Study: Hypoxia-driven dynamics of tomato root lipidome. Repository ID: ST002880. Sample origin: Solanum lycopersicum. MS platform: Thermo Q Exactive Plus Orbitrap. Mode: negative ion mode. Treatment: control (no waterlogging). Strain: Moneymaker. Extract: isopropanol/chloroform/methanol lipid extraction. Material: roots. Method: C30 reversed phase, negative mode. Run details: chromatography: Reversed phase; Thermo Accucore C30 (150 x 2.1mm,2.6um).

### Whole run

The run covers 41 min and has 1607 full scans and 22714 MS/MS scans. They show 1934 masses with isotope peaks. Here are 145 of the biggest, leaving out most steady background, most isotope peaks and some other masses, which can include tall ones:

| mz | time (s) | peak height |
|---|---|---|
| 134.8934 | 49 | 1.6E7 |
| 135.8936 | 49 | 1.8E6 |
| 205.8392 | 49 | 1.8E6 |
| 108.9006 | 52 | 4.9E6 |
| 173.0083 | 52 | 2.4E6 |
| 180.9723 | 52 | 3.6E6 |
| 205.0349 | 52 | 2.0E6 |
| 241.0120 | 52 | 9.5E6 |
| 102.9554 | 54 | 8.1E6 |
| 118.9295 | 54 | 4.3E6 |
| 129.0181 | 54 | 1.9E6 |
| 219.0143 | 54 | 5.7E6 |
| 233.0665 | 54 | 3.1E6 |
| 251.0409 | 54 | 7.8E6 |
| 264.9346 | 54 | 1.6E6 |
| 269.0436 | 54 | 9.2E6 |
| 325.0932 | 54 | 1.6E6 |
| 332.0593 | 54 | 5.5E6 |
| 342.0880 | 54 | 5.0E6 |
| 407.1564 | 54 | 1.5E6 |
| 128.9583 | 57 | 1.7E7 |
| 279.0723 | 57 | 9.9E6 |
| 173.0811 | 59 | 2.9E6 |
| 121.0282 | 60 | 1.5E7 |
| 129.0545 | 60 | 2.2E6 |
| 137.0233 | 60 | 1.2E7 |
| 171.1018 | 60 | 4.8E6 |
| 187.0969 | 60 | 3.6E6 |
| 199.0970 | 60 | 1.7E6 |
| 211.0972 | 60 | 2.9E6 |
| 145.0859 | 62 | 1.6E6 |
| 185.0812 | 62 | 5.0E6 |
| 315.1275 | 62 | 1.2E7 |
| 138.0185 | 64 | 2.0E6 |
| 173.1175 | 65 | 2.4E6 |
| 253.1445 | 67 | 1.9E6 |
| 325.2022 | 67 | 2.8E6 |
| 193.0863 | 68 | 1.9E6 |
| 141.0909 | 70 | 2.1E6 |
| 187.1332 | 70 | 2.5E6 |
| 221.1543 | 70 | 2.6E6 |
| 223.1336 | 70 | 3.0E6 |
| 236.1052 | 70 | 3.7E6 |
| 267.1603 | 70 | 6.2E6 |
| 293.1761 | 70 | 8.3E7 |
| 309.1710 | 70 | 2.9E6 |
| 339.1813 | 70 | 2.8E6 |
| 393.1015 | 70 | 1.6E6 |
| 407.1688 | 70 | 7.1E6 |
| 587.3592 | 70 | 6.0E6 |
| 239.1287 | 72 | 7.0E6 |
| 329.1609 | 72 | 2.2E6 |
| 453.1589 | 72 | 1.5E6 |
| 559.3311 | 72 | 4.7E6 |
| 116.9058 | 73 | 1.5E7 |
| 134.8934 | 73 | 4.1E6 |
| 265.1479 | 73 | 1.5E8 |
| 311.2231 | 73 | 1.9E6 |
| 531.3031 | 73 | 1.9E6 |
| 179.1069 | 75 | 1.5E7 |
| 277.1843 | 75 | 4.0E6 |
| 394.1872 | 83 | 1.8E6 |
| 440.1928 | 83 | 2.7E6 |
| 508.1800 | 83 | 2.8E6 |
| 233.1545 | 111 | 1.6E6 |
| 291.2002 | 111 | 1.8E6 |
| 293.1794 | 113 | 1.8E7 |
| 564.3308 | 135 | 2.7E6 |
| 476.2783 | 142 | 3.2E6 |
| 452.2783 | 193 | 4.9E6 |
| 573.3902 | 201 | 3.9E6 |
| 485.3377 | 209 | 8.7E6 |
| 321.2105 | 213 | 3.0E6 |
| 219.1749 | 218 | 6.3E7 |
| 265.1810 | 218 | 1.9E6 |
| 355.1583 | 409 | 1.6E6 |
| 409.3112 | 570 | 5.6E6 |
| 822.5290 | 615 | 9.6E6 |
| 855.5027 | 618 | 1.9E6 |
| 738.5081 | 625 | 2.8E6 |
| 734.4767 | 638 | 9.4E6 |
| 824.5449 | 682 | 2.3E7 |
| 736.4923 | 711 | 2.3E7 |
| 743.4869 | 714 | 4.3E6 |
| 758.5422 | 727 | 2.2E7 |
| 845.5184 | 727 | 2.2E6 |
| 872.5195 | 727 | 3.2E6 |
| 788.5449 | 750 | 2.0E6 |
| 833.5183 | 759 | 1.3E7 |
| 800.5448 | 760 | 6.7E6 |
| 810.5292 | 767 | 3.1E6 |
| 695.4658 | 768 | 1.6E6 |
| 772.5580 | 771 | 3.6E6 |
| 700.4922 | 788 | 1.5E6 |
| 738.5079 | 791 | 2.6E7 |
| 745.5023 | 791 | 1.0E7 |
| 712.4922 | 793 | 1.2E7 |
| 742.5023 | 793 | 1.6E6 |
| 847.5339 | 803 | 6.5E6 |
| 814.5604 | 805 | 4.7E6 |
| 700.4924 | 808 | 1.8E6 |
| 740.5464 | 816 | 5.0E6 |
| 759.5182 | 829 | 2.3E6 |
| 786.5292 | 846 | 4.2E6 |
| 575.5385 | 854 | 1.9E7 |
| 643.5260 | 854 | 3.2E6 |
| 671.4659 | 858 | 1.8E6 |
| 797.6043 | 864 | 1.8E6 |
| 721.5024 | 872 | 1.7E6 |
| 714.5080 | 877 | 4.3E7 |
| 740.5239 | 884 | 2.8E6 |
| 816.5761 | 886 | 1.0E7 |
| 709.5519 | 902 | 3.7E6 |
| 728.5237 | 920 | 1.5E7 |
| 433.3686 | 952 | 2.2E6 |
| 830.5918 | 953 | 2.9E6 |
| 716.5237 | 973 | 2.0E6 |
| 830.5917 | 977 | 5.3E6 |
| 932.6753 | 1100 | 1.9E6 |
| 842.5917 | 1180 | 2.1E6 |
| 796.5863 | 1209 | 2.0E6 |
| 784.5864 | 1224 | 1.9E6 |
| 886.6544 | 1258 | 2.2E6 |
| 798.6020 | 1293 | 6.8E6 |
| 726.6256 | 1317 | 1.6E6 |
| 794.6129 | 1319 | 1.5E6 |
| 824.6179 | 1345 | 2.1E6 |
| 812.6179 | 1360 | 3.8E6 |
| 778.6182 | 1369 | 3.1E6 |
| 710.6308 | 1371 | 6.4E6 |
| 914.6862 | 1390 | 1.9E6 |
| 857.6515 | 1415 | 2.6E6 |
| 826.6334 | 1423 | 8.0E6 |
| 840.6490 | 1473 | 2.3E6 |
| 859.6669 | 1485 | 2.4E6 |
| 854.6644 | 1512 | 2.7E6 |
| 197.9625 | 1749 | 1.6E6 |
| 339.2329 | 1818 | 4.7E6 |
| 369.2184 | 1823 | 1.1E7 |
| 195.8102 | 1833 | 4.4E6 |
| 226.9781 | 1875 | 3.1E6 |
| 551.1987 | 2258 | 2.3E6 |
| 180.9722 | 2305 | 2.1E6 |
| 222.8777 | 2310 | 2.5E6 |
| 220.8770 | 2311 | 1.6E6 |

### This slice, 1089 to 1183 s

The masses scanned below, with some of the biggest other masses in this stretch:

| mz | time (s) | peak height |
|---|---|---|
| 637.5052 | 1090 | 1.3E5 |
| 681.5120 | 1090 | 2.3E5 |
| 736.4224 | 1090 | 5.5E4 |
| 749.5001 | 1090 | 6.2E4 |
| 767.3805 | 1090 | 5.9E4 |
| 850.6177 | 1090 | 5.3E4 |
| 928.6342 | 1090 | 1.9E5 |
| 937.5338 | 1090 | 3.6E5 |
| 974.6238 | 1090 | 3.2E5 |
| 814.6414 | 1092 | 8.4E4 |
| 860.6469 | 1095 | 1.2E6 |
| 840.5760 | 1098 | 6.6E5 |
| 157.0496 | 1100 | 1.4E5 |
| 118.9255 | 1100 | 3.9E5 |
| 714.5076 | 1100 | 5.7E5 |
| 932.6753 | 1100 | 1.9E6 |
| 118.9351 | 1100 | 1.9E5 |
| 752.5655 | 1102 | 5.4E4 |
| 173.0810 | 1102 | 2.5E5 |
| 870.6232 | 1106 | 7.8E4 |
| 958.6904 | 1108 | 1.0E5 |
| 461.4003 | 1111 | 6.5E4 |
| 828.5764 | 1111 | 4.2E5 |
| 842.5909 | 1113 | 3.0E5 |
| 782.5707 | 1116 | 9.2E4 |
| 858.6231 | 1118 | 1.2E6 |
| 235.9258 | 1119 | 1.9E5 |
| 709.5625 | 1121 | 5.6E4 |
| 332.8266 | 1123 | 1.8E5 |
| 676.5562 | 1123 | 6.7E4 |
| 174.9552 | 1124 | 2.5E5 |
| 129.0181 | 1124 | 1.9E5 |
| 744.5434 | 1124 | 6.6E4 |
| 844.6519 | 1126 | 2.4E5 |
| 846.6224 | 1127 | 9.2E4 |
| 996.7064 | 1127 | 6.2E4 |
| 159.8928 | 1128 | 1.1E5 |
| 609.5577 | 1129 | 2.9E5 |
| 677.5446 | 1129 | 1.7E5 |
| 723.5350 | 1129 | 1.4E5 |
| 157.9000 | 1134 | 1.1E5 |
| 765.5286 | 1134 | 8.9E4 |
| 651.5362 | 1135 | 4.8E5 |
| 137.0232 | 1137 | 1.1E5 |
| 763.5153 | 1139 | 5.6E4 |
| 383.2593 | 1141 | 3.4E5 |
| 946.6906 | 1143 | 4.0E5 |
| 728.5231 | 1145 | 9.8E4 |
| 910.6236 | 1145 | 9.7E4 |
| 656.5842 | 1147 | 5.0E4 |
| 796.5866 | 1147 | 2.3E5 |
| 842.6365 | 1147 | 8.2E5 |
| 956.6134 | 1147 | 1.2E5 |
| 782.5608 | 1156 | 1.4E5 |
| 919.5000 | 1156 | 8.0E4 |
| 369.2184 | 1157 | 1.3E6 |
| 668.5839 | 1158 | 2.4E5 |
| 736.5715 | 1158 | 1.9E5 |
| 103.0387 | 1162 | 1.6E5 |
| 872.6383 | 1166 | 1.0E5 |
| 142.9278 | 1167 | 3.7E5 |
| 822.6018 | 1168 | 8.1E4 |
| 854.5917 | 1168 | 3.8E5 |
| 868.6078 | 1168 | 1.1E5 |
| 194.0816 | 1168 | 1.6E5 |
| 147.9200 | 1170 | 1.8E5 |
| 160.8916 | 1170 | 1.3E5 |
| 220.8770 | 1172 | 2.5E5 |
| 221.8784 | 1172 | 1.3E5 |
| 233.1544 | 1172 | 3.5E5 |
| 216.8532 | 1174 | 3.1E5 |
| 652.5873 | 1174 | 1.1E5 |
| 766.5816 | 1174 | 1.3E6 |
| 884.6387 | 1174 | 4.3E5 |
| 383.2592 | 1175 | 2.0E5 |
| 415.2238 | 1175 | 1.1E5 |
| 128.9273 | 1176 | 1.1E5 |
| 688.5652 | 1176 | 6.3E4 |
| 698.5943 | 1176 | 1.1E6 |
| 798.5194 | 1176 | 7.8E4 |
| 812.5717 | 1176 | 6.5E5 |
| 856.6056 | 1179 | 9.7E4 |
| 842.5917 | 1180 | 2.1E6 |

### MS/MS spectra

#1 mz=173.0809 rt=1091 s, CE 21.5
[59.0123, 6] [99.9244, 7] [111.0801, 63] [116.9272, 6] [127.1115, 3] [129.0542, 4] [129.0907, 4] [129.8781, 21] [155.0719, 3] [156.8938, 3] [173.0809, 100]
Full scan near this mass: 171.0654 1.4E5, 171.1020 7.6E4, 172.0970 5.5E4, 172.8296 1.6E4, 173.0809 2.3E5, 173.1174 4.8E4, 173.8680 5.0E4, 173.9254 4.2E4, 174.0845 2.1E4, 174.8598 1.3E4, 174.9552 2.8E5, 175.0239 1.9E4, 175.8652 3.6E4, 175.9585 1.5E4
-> Reads as inorganic or metal-containing ion. This scan alone may not settle the call. Confidence 0.78.

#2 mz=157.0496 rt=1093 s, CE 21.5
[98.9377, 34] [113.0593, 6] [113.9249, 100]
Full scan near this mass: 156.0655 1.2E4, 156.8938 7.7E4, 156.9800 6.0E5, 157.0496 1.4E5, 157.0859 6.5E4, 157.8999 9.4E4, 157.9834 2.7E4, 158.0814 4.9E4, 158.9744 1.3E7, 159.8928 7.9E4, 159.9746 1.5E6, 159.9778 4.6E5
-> Reads as inorganic or metal-containing ion. Confidence 0.80. The spectrum may be mixed.

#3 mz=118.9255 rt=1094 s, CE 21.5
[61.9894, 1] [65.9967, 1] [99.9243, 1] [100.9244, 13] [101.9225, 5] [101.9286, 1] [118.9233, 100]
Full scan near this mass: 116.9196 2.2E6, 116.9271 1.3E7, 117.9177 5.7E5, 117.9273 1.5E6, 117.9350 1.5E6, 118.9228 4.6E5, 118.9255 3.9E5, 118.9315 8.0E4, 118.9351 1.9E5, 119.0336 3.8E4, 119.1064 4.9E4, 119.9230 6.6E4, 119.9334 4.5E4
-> Reads as inorganic or metal-containing ion. Confidence 0.80. The spectrum may be mixed.

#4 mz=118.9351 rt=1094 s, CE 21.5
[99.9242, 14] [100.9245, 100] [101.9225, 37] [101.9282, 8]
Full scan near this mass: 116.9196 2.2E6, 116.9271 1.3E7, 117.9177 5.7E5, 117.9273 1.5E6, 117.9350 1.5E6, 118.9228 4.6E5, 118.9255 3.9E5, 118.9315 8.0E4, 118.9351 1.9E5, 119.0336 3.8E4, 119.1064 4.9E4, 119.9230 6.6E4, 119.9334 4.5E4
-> Reads as inorganic or metal-containing ion. Confidence 0.80. The spectrum may be mixed.

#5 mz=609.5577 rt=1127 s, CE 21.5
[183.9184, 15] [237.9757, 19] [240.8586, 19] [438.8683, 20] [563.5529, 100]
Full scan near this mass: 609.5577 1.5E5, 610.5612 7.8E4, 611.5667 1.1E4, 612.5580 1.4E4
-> Ion formula C37H73N2O4-; adduct and structure open. Confidence 0.94. Likely class: Fatty Acyls.

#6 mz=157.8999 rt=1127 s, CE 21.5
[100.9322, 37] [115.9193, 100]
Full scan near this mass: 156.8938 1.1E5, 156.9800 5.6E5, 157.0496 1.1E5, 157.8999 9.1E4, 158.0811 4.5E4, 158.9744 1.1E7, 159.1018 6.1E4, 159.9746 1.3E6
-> Reads as inorganic or metal-containing ion. Confidence 0.80.

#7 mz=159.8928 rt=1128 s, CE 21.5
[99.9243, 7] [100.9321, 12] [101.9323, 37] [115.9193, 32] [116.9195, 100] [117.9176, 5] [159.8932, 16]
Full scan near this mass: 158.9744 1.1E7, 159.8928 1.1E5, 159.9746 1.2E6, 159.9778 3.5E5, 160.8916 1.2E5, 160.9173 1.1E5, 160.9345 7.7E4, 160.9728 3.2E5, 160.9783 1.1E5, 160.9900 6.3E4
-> Reads as inorganic or metal-containing ion. Confidence 0.80. The spectrum may be mixed.

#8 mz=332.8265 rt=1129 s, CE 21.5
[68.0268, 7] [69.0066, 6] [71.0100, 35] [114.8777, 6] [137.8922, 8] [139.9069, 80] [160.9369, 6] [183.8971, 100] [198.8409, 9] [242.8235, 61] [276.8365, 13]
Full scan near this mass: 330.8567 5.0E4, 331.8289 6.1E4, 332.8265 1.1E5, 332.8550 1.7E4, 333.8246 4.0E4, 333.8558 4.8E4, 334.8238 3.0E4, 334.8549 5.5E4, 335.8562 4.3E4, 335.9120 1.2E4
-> Reads as inorganic or metal-containing ion. Confidence 0.80.

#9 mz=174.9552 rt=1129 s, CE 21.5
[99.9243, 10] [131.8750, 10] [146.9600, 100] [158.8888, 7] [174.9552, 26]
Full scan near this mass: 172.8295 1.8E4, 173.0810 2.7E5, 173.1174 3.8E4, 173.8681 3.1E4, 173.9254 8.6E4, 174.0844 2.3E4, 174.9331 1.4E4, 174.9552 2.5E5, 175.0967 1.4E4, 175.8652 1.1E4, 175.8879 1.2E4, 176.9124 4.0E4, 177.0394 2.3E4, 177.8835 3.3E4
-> Reads as inorganic or metal-containing ion. This scan alone may not settle the call. Confidence 0.78.

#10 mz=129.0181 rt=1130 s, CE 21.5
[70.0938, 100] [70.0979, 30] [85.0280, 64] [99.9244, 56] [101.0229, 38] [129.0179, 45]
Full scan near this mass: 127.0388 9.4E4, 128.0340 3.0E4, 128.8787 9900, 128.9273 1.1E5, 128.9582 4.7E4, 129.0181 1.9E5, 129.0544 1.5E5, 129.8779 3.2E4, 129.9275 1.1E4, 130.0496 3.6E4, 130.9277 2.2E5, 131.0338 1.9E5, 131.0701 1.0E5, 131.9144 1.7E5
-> Reads as inorganic or metal-containing ion. This scan alone may not settle the call. Confidence 0.78. The spectrum may be mixed.

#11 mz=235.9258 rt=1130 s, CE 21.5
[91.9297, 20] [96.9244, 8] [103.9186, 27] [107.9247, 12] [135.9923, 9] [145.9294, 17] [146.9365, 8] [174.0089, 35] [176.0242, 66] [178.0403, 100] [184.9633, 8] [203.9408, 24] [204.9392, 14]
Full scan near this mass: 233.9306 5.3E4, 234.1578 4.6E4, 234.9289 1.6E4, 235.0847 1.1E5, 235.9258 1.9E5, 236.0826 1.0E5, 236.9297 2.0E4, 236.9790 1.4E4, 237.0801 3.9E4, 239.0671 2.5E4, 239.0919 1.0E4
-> Reads as inorganic or metal-containing ion. Confidence 0.80.

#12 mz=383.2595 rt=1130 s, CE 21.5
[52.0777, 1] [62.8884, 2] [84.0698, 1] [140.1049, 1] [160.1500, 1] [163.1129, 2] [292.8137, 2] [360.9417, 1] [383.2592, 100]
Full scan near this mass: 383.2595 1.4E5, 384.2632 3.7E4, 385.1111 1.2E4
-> Best ion formula, uncertain: C25H35O3-. This scan alone may not settle the call.

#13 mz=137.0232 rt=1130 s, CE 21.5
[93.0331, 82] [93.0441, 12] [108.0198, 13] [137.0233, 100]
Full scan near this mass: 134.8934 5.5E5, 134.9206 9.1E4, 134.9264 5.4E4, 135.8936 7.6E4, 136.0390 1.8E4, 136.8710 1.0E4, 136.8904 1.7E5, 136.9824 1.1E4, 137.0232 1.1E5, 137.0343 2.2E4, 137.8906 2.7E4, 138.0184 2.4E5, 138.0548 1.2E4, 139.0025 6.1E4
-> Reads as inorganic or metal-containing ion. This scan alone may not settle the call. Confidence 0.78. The spectrum may be mixed.

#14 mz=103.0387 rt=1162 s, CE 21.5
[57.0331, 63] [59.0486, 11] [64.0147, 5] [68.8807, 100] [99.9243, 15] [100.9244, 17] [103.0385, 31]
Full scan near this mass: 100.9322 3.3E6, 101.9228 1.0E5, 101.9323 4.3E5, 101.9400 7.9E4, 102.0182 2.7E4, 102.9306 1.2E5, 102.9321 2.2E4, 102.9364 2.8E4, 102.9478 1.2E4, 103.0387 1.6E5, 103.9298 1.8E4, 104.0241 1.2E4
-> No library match. No confident formula. Losses from the precursor: CH2O2 to 57.0331. The spectrum may be mixed.

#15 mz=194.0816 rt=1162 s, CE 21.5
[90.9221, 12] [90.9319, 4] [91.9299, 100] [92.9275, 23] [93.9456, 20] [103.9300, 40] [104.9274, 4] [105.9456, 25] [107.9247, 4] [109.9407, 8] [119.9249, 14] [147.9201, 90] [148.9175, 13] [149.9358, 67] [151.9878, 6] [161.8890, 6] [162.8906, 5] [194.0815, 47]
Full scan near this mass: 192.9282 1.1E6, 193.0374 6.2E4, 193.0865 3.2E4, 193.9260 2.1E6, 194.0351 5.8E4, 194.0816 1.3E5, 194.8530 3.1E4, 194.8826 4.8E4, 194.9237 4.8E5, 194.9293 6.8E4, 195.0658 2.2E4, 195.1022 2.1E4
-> Reads as inorganic or metal-containing ion. Confidence 0.80. The spectrum may be mixed.

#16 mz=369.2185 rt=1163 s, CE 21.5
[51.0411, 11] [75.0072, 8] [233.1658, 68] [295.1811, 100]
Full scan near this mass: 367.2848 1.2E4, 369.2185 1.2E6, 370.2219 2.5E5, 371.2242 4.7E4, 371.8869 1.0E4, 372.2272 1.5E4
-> Best ion formula, uncertain: C22H29N2O3-. This scan alone may not settle the call. Confidence 0.85.

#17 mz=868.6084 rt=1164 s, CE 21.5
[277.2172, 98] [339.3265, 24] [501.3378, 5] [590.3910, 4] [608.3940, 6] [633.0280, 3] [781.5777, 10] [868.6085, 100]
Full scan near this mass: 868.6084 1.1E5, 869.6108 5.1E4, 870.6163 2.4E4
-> Fragment formulas: 608.3940 C30H59NO9P-, 339.3265 C22H43O2-, 277.2172 C18H29O2-. Ion formula C48H87NO10P-; adduct and structure open. Confidence 0.99. Likely class: Glycerophospholipids.

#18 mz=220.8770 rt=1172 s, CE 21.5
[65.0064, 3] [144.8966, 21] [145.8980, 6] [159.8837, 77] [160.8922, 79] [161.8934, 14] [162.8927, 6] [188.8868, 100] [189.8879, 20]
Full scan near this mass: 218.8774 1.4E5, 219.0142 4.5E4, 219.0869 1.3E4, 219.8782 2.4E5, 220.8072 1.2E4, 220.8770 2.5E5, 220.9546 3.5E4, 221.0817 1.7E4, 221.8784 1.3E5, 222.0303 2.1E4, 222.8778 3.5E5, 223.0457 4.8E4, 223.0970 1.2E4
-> Reads as inorganic or metal-containing ion. Confidence 0.80.

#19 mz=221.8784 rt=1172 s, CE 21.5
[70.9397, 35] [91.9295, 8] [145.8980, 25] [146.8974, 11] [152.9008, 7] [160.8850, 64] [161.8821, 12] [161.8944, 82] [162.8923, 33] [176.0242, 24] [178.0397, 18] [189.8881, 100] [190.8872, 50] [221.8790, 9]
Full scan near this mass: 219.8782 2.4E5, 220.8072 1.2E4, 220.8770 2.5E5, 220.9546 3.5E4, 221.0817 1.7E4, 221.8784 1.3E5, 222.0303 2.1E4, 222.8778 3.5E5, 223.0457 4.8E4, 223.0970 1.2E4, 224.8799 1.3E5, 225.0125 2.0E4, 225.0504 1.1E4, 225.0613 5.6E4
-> Reads as inorganic or metal-containing ion. Confidence 0.80.

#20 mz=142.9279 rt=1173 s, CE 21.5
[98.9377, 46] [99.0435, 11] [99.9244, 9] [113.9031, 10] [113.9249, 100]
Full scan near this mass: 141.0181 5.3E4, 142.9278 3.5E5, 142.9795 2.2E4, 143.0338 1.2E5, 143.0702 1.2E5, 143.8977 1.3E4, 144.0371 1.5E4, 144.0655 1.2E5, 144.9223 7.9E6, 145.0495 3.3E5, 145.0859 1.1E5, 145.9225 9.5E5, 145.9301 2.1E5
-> Reads as inorganic or metal-containing ion. Confidence 0.80.

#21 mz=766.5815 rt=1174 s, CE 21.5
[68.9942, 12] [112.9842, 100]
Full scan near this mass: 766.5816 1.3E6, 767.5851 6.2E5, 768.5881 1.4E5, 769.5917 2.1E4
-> Best ion formula, uncertain: C42H81NNaO9-. This ion alone may not settle the call.

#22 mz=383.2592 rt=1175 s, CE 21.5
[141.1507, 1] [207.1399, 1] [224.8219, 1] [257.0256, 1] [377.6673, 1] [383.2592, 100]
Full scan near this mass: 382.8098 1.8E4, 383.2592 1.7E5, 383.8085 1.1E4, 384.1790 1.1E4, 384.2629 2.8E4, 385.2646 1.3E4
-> Ion formula C25H35O3-; adduct and structure open. This scan alone may not settle the call.

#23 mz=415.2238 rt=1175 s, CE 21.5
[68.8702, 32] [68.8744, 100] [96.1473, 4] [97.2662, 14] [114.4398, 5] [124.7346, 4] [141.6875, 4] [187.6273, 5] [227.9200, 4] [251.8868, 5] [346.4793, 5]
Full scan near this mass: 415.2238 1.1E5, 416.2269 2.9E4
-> Best ion formula, uncertain: C23H31N2O5-. This ion alone may not settle the call. Much of the strong signal is not assigned to this ion.

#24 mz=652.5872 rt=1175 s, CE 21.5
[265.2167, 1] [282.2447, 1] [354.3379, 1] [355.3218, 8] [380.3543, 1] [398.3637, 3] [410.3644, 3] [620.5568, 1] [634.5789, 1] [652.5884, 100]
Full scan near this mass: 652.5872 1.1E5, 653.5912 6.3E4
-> Peaks explained: 410.3644 C25H48NO3-, 355.3218 C22H43O3-. Ion formula C40H78NO5-; adduct and structure open. Confidence 0.99. Likely class: Sphingolipids.

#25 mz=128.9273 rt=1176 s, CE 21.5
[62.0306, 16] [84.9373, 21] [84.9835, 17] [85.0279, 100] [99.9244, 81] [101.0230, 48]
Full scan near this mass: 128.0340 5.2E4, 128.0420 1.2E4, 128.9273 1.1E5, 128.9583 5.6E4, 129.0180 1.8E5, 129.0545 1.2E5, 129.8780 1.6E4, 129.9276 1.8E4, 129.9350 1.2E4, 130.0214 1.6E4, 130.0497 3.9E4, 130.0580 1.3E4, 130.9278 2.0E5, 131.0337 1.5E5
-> Reads as inorganic or metal-containing ion. This scan alone may not settle the call. Confidence 0.78. The spectrum may be mixed.

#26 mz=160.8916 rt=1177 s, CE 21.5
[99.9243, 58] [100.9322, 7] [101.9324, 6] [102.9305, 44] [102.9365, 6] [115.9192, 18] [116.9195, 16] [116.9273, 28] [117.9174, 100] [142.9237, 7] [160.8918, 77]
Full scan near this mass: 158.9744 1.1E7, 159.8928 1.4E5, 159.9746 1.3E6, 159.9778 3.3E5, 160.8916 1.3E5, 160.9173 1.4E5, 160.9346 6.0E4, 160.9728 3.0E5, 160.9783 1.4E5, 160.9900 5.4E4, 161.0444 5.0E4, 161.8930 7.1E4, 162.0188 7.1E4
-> Reads as inorganic or metal-containing ion. Confidence 0.80. The spectrum may be mixed.

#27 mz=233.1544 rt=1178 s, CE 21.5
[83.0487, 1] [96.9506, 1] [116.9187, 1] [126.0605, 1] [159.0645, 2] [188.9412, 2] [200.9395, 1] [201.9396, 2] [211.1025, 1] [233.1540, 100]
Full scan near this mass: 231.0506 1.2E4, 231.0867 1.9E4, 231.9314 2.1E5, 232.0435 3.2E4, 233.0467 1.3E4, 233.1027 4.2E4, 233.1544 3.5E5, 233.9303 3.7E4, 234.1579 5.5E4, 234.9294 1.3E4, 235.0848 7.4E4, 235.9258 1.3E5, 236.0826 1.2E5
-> Reads as inorganic or metal-containing ion. This scan alone may not settle the call. Confidence 0.78.

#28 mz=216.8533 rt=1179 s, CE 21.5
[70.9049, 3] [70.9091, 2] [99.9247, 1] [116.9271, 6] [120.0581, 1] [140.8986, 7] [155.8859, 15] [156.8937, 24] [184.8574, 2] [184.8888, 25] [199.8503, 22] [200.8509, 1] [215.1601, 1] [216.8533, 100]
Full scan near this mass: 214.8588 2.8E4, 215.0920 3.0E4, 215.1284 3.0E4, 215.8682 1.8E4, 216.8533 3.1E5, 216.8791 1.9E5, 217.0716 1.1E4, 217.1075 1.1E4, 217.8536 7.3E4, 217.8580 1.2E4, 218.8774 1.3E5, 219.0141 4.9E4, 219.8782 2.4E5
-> Reads as inorganic or metal-containing ion. Confidence 0.80.

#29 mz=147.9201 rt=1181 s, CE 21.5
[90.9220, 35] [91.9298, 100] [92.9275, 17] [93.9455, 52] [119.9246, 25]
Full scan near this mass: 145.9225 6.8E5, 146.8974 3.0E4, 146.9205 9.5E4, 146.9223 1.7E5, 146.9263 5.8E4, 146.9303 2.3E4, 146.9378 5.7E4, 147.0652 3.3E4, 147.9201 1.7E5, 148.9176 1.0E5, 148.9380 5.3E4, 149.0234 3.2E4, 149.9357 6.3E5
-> Reads as inorganic or metal-containing ion. Confidence 0.80.

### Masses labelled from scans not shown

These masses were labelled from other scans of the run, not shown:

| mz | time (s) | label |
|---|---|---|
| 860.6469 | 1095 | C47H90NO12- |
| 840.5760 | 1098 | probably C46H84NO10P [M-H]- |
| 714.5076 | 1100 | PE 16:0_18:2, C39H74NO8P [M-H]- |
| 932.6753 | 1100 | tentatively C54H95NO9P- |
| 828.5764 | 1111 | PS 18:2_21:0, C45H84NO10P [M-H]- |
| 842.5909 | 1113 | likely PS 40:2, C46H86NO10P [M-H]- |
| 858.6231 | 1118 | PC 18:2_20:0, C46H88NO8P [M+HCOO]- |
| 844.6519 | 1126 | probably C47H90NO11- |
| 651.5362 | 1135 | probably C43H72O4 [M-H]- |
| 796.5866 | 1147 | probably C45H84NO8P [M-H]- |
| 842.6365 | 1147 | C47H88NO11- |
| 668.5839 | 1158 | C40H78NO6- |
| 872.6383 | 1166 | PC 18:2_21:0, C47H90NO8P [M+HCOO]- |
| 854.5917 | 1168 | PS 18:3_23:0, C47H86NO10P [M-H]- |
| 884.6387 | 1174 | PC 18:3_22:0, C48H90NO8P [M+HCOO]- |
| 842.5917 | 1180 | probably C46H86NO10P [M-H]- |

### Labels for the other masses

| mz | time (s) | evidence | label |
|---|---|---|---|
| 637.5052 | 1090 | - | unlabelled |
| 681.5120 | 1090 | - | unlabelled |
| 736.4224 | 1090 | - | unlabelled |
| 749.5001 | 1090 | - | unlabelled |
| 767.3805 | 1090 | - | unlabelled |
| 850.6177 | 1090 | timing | probably [M+Cl]- of the molecule that gives 860.6469 (C46H89NO10) |
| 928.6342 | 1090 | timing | probably [M+HCOO+HCOONa]- of the molecule that gives 860.6469 (C46H89NO10) |
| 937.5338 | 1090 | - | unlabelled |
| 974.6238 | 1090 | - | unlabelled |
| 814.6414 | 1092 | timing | probably [M-H]- of the molecule that gives 860.6469 (C46H89NO10) |
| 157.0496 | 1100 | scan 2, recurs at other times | probably an inorganic or metal-containing ion (perhaps background, or a peak's tail) |
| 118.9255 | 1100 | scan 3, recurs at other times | probably an inorganic or metal-containing ion (perhaps background, or a peak's tail) |
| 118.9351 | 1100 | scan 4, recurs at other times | probably an inorganic or metal-containing ion (perhaps background, or a peak's tail) |
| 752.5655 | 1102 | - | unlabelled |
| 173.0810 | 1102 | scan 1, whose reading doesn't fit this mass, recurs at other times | unlabelled (perhaps background, or a peak's tail) |
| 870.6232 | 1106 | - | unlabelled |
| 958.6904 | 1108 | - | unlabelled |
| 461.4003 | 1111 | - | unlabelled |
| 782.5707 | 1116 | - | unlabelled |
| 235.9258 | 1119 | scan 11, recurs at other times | probably an inorganic or metal-containing ion (perhaps background, or a peak's tail) |
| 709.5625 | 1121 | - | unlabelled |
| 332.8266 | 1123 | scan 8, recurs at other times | probably an inorganic or metal-containing ion (perhaps background, or a peak's tail) |
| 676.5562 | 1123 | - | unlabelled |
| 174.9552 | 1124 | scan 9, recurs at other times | probably an inorganic or metal-containing ion (perhaps background, or a peak's tail) |
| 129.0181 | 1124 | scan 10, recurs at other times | probably an inorganic or metal-containing ion (perhaps background, or a peak's tail) |
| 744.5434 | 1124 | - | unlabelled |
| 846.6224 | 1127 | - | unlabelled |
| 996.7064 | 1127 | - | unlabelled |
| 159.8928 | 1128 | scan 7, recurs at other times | probably an inorganic or metal-containing ion (perhaps background, or a peak's tail) |
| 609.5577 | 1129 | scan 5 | C37H73N2O4- |
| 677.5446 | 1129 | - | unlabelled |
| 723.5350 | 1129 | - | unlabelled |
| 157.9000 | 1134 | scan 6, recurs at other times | probably an inorganic or metal-containing ion (perhaps background, or a peak's tail) |
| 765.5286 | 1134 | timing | probably [M+CF3COO]- of the molecule that gives 651.5362 (C43H72O4) |
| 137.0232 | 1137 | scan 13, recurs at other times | probably an inorganic or metal-containing ion (perhaps background, or a peak's tail) |
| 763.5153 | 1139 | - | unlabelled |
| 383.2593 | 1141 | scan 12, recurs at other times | tentatively C25H35O3- (perhaps background, or a peak's tail) |
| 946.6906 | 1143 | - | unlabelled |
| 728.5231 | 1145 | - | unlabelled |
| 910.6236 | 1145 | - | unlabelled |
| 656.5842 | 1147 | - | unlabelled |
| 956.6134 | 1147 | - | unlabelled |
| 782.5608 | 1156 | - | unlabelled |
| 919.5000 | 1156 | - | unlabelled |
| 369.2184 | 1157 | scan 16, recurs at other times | tentatively C22H29N2O3- (perhaps background, or a peak's tail) |
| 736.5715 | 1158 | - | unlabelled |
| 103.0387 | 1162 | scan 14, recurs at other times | unlabelled (perhaps background, or a peak's tail) |
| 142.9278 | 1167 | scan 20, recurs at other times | probably an inorganic or metal-containing ion (perhaps background, or a peak's tail) |
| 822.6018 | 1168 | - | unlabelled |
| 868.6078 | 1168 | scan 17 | C48H87NO10P- |
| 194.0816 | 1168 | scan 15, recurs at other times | probably an inorganic or metal-containing ion (perhaps background, or a peak's tail) |
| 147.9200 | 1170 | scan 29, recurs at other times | probably an inorganic or metal-containing ion (perhaps background, or a peak's tail) |
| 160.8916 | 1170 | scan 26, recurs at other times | probably an inorganic or metal-containing ion (perhaps background, or a peak's tail) |
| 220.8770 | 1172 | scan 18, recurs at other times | probably an inorganic or metal-containing ion (perhaps background, or a peak's tail) |
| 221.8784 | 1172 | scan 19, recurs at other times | probably an inorganic or metal-containing ion (perhaps background, or a peak's tail) |
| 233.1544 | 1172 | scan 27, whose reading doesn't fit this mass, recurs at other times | unlabelled (perhaps background, or a peak's tail) |
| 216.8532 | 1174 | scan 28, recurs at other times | probably an inorganic or metal-containing ion (perhaps background, or a peak's tail) |
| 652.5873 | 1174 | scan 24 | C40H78NO5-, which with 698.5943 and 688.5652 fits [M-H]- of C40H79NO5 |
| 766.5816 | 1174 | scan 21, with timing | tentatively C42H81NNaO9-, though it may just be [M+CF3COO]- of the molecule that gives 652.5873 (C40H79NO5) |
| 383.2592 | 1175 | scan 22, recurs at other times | probably C25H35O3- (perhaps background, or a peak's tail) |
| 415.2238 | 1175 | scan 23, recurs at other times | tentatively C23H31N2O5- (the spectrum may be mixed) (perhaps background, or a peak's tail) |
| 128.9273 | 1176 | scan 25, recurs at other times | probably an inorganic or metal-containing ion (perhaps background, or a peak's tail) |
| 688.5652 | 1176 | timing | probably [M+Cl]- of the molecule that gives 652.5873 (C40H79NO5) |
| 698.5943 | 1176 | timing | probably [M+HCOO]- of the molecule that gives 652.5873 (C40H79NO5) |
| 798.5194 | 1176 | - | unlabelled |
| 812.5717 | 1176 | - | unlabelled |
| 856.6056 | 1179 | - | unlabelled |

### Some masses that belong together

- At 1095 s, 4 masses probably come from one molecule, C46H89NO10: 860.6469 [M+HCOO]-, 814.6414 [M-H]-, 850.6177 [M+Cl]- and 928.6342 [M+HCOO+HCOONa]-.
- At 1135 s, 2 masses probably come from one molecule, C43H72O4: 651.5362 [M-H]- and 765.5286 [M+CF3COO]-.
- At 1174 s, 3 masses probably come from one molecule, C40H79NO5: 652.5873 [M-H]-, 698.5943 [M+HCOO]- and 688.5652 [M+Cl]-.